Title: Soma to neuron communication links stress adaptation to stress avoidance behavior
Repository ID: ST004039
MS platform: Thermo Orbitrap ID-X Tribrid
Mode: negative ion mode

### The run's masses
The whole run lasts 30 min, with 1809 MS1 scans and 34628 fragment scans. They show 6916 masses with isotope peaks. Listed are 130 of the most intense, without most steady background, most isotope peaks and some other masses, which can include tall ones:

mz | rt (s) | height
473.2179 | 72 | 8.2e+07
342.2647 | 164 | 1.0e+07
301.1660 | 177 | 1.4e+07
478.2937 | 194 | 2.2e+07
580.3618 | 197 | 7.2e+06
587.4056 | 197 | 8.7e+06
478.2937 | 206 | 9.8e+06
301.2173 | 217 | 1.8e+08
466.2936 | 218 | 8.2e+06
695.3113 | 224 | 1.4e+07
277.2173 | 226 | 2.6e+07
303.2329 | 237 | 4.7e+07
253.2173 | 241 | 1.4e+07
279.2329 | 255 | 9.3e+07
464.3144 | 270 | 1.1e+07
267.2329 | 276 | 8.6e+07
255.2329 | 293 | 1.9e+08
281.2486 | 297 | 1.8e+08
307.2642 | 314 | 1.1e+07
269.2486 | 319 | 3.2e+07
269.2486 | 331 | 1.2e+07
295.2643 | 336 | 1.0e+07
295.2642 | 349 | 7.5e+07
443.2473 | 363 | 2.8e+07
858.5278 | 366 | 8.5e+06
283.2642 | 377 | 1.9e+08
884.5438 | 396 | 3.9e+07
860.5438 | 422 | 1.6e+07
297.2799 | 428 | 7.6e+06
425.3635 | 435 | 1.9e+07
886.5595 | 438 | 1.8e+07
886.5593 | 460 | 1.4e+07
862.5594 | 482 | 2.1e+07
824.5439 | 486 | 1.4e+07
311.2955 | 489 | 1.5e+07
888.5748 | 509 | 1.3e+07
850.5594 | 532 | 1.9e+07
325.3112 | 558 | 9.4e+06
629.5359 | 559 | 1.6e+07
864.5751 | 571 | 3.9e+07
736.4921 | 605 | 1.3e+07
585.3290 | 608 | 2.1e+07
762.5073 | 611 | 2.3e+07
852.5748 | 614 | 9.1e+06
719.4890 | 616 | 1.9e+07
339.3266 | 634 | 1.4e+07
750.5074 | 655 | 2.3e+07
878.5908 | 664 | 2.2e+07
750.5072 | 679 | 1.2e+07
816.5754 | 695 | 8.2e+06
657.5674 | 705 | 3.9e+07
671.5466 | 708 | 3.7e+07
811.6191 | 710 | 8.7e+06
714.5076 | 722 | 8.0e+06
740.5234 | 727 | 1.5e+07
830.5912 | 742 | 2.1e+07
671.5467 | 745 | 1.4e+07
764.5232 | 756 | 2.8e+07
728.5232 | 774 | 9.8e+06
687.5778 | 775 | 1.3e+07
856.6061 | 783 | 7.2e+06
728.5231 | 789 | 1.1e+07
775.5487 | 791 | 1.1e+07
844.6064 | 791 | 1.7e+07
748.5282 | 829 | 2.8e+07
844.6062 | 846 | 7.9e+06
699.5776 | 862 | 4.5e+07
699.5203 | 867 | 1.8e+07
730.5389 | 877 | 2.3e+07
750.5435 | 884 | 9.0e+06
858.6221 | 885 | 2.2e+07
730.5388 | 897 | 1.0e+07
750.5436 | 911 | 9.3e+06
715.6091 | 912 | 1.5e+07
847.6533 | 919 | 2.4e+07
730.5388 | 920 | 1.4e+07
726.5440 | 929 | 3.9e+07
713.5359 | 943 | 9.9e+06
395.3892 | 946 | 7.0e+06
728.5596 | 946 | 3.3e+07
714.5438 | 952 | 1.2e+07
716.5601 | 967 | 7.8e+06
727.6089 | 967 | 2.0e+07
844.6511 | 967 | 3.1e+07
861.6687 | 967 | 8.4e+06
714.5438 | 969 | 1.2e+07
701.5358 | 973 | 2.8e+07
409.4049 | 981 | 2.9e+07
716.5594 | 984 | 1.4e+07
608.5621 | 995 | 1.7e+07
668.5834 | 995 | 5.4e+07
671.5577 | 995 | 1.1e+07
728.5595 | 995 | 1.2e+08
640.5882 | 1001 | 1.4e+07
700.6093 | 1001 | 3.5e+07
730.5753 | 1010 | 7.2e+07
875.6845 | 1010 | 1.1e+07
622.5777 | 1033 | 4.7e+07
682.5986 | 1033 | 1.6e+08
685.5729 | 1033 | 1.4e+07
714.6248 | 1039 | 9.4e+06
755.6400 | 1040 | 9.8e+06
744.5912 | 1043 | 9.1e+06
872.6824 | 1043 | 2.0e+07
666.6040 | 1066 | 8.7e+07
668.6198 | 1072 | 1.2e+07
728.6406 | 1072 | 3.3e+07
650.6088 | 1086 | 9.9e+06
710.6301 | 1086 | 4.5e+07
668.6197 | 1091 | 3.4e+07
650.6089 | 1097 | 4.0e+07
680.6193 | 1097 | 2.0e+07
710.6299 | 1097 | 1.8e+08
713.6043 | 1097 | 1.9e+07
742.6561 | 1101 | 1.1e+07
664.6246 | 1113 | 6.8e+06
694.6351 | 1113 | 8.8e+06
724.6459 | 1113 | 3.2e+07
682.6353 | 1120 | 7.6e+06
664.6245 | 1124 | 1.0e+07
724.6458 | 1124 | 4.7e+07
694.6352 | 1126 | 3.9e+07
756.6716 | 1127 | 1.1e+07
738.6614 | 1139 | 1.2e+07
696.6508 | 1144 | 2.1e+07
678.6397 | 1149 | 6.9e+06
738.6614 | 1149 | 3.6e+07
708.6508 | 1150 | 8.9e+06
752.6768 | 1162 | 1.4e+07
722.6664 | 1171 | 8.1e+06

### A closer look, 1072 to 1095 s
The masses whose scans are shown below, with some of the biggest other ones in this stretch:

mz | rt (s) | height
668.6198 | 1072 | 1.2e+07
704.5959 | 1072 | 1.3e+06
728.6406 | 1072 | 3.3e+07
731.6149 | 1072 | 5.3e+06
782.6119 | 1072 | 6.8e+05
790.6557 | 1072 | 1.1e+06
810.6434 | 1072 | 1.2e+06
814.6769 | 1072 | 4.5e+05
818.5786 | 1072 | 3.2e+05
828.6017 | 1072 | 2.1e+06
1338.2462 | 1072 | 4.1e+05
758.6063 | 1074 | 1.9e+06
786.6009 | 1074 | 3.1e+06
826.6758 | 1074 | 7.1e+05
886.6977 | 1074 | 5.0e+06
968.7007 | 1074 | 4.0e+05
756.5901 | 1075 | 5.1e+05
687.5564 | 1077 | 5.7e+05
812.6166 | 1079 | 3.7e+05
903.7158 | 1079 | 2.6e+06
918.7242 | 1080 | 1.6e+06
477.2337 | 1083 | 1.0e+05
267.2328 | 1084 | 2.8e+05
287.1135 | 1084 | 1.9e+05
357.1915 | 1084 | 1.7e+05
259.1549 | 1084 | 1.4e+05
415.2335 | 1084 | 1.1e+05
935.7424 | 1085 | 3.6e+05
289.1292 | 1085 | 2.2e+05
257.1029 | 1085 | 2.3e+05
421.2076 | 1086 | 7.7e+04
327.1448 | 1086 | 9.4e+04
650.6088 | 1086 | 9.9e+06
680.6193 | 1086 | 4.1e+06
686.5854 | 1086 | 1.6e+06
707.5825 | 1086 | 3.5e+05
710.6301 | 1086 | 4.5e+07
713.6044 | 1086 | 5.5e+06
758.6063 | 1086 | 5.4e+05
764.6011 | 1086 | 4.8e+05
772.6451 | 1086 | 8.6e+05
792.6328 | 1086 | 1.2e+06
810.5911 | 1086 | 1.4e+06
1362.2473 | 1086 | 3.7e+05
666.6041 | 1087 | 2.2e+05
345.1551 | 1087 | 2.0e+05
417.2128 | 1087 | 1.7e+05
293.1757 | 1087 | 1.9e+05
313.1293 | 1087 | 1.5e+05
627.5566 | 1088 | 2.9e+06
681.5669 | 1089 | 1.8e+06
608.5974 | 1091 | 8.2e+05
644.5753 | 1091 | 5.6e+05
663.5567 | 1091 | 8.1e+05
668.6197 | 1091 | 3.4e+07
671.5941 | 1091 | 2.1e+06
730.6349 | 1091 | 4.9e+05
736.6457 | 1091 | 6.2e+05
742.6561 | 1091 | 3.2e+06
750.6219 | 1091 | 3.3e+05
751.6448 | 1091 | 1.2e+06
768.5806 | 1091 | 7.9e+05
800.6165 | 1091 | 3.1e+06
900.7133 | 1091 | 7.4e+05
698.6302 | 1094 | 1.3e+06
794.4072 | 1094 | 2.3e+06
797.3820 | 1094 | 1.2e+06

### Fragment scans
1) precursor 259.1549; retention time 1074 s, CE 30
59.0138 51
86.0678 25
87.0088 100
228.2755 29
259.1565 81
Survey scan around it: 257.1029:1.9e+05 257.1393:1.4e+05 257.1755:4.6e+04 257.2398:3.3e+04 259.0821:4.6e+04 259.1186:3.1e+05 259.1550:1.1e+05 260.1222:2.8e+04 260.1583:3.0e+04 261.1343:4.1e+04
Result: Assigned ions: 87.0088 C3H3O3-, 59.0138 C2H3O2-. Likely formula C13H24O5 ([M-H]-, ion C13H23O5-). Confidence 0.74. The spectrum may be mixed.

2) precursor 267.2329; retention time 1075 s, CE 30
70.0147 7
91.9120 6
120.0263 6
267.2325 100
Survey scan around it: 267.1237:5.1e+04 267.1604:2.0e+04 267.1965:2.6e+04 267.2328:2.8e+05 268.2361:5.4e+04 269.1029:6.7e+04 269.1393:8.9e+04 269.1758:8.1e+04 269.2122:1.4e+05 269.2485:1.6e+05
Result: Ion formula probably C17H31O2-. This scan alone may not settle the call.

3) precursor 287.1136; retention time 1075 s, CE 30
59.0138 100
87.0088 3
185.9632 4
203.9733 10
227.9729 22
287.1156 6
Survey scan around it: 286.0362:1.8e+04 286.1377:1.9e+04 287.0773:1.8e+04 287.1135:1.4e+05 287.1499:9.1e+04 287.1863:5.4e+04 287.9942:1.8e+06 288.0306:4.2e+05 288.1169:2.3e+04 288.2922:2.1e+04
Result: Ion formula probably C13H19O7-. Confidence 0.56. The spectrum may be mixed.

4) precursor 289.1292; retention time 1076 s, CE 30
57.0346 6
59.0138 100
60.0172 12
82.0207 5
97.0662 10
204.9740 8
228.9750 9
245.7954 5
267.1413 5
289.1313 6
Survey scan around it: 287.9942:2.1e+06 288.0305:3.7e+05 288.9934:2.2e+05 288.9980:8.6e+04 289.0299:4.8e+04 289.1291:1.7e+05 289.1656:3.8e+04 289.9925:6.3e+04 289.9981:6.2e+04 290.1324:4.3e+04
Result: Ion formula probably C13H21O7-. This scan alone may not settle the call. Confidence 0.79. The spectrum may be mixed.

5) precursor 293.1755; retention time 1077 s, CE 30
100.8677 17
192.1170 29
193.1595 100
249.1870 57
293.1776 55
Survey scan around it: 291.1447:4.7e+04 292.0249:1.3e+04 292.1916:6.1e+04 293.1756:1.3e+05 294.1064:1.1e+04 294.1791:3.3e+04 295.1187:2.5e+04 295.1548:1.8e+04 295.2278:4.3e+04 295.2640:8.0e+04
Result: Neutral losses: CO2 to 249.1870. Fragment formulas: 249.1870 C16H25O2-, 193.1595 C13H21O-. Likely formula C17H26O4 ([M-H]-, ion C17H25O4-). Confidence 0.81.

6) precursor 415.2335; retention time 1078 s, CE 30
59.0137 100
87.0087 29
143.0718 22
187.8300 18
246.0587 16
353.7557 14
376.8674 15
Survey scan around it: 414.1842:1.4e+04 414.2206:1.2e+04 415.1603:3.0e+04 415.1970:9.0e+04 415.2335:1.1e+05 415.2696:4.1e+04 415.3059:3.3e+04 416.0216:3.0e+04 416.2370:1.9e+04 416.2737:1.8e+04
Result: Peaks explained: 143.0718 C7H11O3-, 87.0087 C3H3O3-, 59.0137 C2H3O2-. Composition C21H35O8-; not identified further. Confidence 0.98.

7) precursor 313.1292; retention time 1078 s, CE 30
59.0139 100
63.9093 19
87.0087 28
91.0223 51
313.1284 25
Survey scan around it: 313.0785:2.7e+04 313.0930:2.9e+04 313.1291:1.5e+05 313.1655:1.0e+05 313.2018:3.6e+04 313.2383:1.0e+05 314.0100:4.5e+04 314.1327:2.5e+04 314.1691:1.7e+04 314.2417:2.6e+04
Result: Composition C15H21O7-; not identified further. Another ion of the same compound would help confirm this. Confidence 0.94.

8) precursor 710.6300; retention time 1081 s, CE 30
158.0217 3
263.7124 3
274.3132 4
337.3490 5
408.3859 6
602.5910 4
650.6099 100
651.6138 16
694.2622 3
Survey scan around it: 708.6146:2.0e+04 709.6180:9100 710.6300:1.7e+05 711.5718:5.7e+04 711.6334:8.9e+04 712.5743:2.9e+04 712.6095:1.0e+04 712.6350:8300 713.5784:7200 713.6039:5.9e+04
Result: Fragment formulas: 650.6099 C41H80NO4-, 408.3859 C26H50NO2-. Composition C43H84NO6-; not identified further. Confidence 1.00.

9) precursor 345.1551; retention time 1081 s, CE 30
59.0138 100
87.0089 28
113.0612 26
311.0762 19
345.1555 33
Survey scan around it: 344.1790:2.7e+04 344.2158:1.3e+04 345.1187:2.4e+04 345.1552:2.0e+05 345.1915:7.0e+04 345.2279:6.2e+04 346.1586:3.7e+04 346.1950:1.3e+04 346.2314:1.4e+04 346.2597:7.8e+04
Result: Assigned product ions: 113.0612 C6H9O2-, 87.0089 C3H3O3-, 59.0138 C2H3O2-. Composition C16H25O8-; not identified further. Confidence 0.98.

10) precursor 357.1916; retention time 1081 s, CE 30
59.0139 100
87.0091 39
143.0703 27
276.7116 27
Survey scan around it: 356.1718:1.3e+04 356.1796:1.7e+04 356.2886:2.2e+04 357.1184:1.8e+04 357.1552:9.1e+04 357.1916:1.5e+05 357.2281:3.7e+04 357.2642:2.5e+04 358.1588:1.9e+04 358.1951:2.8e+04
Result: Peaks explained: 87.0091 C3H3O3-, 59.0139 C2H3O2-. Composition C18H29O7-; not identified further. Confidence 0.96.

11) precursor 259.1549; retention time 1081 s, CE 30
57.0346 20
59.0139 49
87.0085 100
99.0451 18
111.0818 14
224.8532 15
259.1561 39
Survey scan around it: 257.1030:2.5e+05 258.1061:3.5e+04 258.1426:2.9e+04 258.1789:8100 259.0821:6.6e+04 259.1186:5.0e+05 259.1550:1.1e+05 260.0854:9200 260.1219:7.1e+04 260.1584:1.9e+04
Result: Fragments: 111.0818 C7H11O-, 99.0451 C5H7O2-, 87.0085 C3H3O3-, 59.0139 C2H3O2-, 57.0346 C3H5O-. Composition C13H23O5-; not identified further. Confidence 1.00.

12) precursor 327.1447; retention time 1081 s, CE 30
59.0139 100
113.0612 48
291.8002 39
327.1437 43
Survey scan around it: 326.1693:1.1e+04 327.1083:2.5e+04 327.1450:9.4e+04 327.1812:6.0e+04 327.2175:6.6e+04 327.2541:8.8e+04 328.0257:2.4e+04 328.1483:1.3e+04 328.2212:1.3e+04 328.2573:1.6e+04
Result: Fragments: 113.0612 C6H9O2-, 59.0139 C2H3O2-. Composition C16H23O7-; not identified further. Confidence 0.90.

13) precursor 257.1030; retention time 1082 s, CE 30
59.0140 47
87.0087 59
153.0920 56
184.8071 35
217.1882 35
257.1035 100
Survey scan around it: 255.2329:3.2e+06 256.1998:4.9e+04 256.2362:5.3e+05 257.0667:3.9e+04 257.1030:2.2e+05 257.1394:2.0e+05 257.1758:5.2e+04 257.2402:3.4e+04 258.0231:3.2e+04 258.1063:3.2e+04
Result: Assigned ions: 153.0920 C9H13O2-, 87.0087 C3H3O3-, 59.0140 C2H3O2-. Composition C12H17O6-; not identified further. Confidence 0.93.

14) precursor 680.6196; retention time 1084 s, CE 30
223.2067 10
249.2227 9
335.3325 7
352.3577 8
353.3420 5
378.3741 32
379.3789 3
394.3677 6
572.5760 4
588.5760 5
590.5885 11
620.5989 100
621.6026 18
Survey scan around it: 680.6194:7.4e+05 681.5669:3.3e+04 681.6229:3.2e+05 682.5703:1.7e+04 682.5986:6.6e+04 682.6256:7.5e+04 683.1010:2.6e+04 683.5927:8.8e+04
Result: Assigned product ions: 620.5989 C40H78NO3-, 590.5885 C39H76NO2-, 378.3741 C25H48NO-, 223.2067 C15H27O-. Likely formula C40H79NO3 ([M+CH3COO]-, ion C42H82NO5-). Confidence 0.99. Likely class: Sphingolipids.

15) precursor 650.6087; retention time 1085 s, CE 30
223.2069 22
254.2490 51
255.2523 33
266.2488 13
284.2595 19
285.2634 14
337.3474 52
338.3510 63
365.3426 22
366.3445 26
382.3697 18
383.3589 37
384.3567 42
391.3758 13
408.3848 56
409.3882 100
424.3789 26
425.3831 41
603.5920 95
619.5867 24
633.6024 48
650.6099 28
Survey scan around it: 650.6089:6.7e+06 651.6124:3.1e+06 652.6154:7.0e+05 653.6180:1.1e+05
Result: Elutes with scan 8, and together they fit one molecule, C41H81NO4, as [M+CH3COO]- there and [M-H]- here. So this ion is probably C41H80NO4-.

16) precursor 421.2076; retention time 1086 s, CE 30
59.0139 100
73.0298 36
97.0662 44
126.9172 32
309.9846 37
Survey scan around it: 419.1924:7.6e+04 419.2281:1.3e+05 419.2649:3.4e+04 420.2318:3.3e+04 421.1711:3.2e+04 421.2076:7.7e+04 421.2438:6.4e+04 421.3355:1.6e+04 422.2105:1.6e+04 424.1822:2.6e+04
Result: Peaks explained: 97.0662 C6H9O-, 73.0298 C3H5O2-, 59.0139 C2H3O2-. Composition C19H33O10-; not identified further. Confidence 0.93.

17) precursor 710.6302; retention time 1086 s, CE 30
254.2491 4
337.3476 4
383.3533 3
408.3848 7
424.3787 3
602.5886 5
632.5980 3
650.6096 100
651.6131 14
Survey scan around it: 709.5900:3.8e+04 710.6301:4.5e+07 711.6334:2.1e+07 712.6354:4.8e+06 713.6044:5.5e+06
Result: Fragment formulas: 650.6096 C41H80NO4-, 602.5886 C40H76NO2-, 408.3848 C26H50NO2-. Composition C43H84NO6-; not identified further. Confidence 1.00.

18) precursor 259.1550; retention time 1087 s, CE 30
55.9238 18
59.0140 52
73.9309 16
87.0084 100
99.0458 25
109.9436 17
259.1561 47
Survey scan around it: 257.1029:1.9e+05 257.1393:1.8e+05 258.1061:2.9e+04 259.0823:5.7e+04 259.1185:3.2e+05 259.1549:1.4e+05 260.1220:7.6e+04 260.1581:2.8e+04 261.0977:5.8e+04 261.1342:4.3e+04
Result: Fragment formulas: 99.0458 C5H7O2-, 87.0084 C3H3O3-, 59.0140 C2H3O2-. Composition C13H23O5-; not identified further. Confidence 0.99.

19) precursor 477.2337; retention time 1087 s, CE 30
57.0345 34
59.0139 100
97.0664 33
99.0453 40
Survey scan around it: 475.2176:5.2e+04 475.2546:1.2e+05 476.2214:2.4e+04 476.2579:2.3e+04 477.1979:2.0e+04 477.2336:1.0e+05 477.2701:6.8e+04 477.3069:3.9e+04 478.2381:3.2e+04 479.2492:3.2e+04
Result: Fragment formulas: 99.0453 C5H7O2-, 59.0139 C2H3O2-, 57.0345 C3H5O-. Composition C22H37O11-; not identified further. Confidence 0.95.

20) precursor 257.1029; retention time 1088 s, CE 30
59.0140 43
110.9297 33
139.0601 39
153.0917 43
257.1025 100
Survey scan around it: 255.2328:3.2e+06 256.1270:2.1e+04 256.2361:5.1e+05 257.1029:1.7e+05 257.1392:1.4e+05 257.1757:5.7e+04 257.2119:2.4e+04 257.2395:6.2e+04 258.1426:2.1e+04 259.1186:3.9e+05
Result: Assigned ions: 153.0917 C9H13O2-, 59.0140 C2H3O2-. Composition C12H17O6-; not identified further. Confidence 0.93.
Chance of each structure for C12H18O6 [M-H]-: 2-(2-acetyloxyethyl)cyclohexane-1,4-dicarboxylic acid, CC(=O)OCCC1CC(C(=O)O)CCC1C(=O)O: 0.09 | 3,5-diacetyloxy-4-methylcyclohexane-1-carboxylic acid, CC(=O)OC1CC(C(=O)O)CC(OC(C)=O)C1C: 0.05 | 3-acetyloxy-4-hydroxy-6-oxodec-4-enoic acid, CCCCC(=O)C=C(O)C(CC(=O)O)OC(C)=O: 0.03 | other: 0.83

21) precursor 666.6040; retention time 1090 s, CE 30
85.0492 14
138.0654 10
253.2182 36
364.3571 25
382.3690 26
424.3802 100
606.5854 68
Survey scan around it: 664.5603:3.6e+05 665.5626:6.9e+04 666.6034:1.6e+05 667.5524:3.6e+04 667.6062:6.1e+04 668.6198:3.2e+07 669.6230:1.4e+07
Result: Assigned product ions: 424.3802 C26H50NO3-, 382.3690 C24H48NO2-, 253.2182 C16H29O2-. Composition C41H80NO5-; not identified further. Confidence 0.99. Likely class: Sphingolipids.

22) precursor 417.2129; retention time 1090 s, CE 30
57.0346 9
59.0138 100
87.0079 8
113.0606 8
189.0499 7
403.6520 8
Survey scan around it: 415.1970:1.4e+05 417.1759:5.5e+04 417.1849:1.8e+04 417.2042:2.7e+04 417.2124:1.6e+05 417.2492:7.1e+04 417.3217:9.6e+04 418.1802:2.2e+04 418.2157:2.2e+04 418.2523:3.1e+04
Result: Fragment formulas: 59.0138 C2H3O2-, 57.0346 C3H5O-. Composition C20H33O9-; not identified further. Confidence 0.97.

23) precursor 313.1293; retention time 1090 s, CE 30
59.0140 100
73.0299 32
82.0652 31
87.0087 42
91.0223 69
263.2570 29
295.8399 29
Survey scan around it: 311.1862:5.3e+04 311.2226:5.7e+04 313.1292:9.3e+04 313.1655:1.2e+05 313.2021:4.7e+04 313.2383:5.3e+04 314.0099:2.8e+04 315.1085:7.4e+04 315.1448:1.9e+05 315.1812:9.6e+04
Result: Composition C15H21O7-; not identified further. Another ion of the same compound would help confirm this. Confidence 0.91.

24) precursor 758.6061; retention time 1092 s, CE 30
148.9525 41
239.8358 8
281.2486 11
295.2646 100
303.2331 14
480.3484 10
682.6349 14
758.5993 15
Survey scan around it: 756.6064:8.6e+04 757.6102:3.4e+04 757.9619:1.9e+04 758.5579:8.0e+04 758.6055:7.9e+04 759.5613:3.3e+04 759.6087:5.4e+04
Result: Assigned ions: 303.2331 C20H31O2-, 295.2646 C19H35O2-, 281.2486 C18H33O2-. Composition C43H85NO7P-; not identified further. Confidence 0.92. Likely class: Glycerophospholipids.

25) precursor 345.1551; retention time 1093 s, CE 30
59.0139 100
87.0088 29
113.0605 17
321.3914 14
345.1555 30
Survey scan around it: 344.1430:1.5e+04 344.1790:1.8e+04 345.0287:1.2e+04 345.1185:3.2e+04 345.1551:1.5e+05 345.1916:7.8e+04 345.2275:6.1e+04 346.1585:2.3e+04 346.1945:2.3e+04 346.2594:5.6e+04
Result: Peaks explained: 113.0605 C6H9O2-, 87.0088 C3H3O3-, 59.0139 C2H3O2-. Composition C16H25O8-; not identified further. Confidence 0.97.

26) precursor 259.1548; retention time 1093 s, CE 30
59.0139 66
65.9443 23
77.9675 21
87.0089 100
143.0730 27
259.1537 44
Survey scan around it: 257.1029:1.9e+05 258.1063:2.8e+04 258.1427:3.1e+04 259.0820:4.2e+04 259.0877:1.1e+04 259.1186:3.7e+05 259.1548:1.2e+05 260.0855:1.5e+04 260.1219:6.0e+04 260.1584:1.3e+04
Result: Peaks explained: 87.0089 C3H3O3-, 59.0139 C2H3O2-. Composition C13H23O5-; not identified further. Confidence 0.97.

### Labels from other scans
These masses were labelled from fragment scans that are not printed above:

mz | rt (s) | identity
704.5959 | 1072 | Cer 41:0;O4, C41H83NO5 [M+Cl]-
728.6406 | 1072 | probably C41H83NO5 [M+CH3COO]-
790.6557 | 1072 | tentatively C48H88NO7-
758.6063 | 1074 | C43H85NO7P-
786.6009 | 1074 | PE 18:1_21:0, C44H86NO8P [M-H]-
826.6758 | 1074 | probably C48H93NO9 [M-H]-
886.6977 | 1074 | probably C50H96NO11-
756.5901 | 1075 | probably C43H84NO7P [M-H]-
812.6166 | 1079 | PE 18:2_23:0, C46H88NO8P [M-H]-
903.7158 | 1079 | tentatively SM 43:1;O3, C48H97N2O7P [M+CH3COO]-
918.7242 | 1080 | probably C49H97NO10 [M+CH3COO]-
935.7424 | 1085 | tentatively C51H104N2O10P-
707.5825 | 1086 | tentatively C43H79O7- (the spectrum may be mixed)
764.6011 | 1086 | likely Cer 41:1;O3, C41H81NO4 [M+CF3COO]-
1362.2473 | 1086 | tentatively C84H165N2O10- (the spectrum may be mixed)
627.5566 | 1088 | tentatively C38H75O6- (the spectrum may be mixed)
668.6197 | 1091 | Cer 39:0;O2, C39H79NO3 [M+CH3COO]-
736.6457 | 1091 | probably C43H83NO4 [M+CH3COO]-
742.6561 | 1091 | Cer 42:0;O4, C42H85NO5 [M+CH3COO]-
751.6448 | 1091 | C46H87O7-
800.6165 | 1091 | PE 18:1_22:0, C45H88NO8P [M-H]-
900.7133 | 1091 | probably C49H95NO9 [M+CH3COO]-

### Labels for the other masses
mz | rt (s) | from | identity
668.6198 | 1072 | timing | probably [M-H]- of the molecule that gives 704.5959 (Cer 41:0;O4)
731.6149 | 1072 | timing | probably [M+NO3]- of the molecule that gives 704.5959 (Cer 41:0;O4)
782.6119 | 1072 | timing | probably [M+CF3COO]- of the molecule that gives 704.5959 (Cer 41:0;O4)
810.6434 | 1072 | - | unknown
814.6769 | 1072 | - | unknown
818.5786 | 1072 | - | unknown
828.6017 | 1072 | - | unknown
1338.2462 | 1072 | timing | probably [2M-H]- of the molecule that gives 704.5959 (Cer 41:0;O4)
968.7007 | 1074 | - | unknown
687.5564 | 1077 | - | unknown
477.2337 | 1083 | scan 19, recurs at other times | C22H37O11- (perhaps background, or a peak's tail)
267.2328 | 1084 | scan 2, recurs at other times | tentatively C17H31O2- (perhaps background, or a peak's tail)
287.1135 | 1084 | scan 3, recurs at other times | tentatively C13H19O7- (the spectrum may be mixed) (perhaps background, or a peak's tail)
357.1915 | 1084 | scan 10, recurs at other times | C18H29O7- (perhaps background, or a peak's tail)
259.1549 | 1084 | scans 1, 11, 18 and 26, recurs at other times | probably C13H24O5 [M-H]- (the spectrum may be mixed) (perhaps background, or a peak's tail)
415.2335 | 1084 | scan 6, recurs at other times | C21H35O8- (perhaps background, or a peak's tail)
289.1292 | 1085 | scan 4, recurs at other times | tentatively C13H21O7- (the spectrum may be mixed) (perhaps background, or a peak's tail)
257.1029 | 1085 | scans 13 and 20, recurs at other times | C12H17O6- (perhaps background, or a peak's tail)
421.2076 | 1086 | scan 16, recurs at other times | C19H33O10- (perhaps background, or a peak's tail)
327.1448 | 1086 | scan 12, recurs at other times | C16H23O7- (perhaps background, or a peak's tail)
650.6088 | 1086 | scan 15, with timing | probably [M-H]- of the molecule that gives 764.6011 (likely Cer 41:1;O3)
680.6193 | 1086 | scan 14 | probably C40H79NO3 [M+CH3COO]-
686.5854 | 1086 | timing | probably [M+Cl]- of the molecule that gives 764.6011 (likely Cer 41:1;O3)
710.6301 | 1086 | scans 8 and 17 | C43H84NO6-
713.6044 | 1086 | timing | probably [M+NO3]- of the molecule that gives 764.6011 (likely Cer 41:1;O3)
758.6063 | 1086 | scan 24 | C43H85NO7P-
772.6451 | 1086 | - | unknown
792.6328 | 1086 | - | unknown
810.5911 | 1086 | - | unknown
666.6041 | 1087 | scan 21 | C41H80NO5-
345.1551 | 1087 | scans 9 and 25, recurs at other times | C16H25O8- (perhaps background, or a peak's tail)
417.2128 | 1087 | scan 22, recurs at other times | C20H33O9- (perhaps background, or a peak's tail)
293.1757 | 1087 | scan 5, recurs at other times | probably C17H26O4 [M-H]- (perhaps background, or a peak's tail)
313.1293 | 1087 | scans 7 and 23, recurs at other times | probably C15H21O7- (perhaps background, or a peak's tail)
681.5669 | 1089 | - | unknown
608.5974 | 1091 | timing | probably [M-H]- of the molecule that gives 668.6197 (Cer 39:0;O2)
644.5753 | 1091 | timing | probably [M+Cl]- of the molecule that gives 668.6197 (Cer 39:0;O2)
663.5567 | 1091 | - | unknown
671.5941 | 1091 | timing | probably [M+NO3]- of the molecule that gives 668.6197 (Cer 39:0;O2)
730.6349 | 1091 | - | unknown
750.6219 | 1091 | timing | probably [M-H+HCOONa]- of the molecule that gives 742.6561 (Cer 42:0;O4)
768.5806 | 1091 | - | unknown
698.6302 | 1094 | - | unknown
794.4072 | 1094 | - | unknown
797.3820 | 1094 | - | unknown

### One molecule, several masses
- At 1072 s, 5 masses probably come from one molecule, Cer 41:0;O4 (C41H83NO5): 704.5959 [M+Cl]-, 668.6198 [M-H]-, 731.6149 [M+NO3]-, 782.6119 [M+CF3COO]- and 1338.2462 [2M-H]-.
- At 1086 s, 4 masses probably come from one molecule, likely Cer 41:1;O3 (C41H81NO4): 764.6011 [M+CF3COO]-, 650.6088 [M-H]-, 686.5854 [M+Cl]- and 713.6044 [M+NO3]-.
- At 1091 s, 4 masses probably come from one molecule, Cer 39:0;O2 (C39H79NO3): 668.6197 [M+CH3COO]-, 608.5974 [M-H]-, 644.5753 [M+Cl]- and 671.5941 [M+NO3]-.
- At 1091 s, 2 masses probably come from one molecule, Cer 42:0;O4 (C42H85NO5): 742.6561 [M+CH3COO]- and 750.6219 [M-H+HCOONa]-.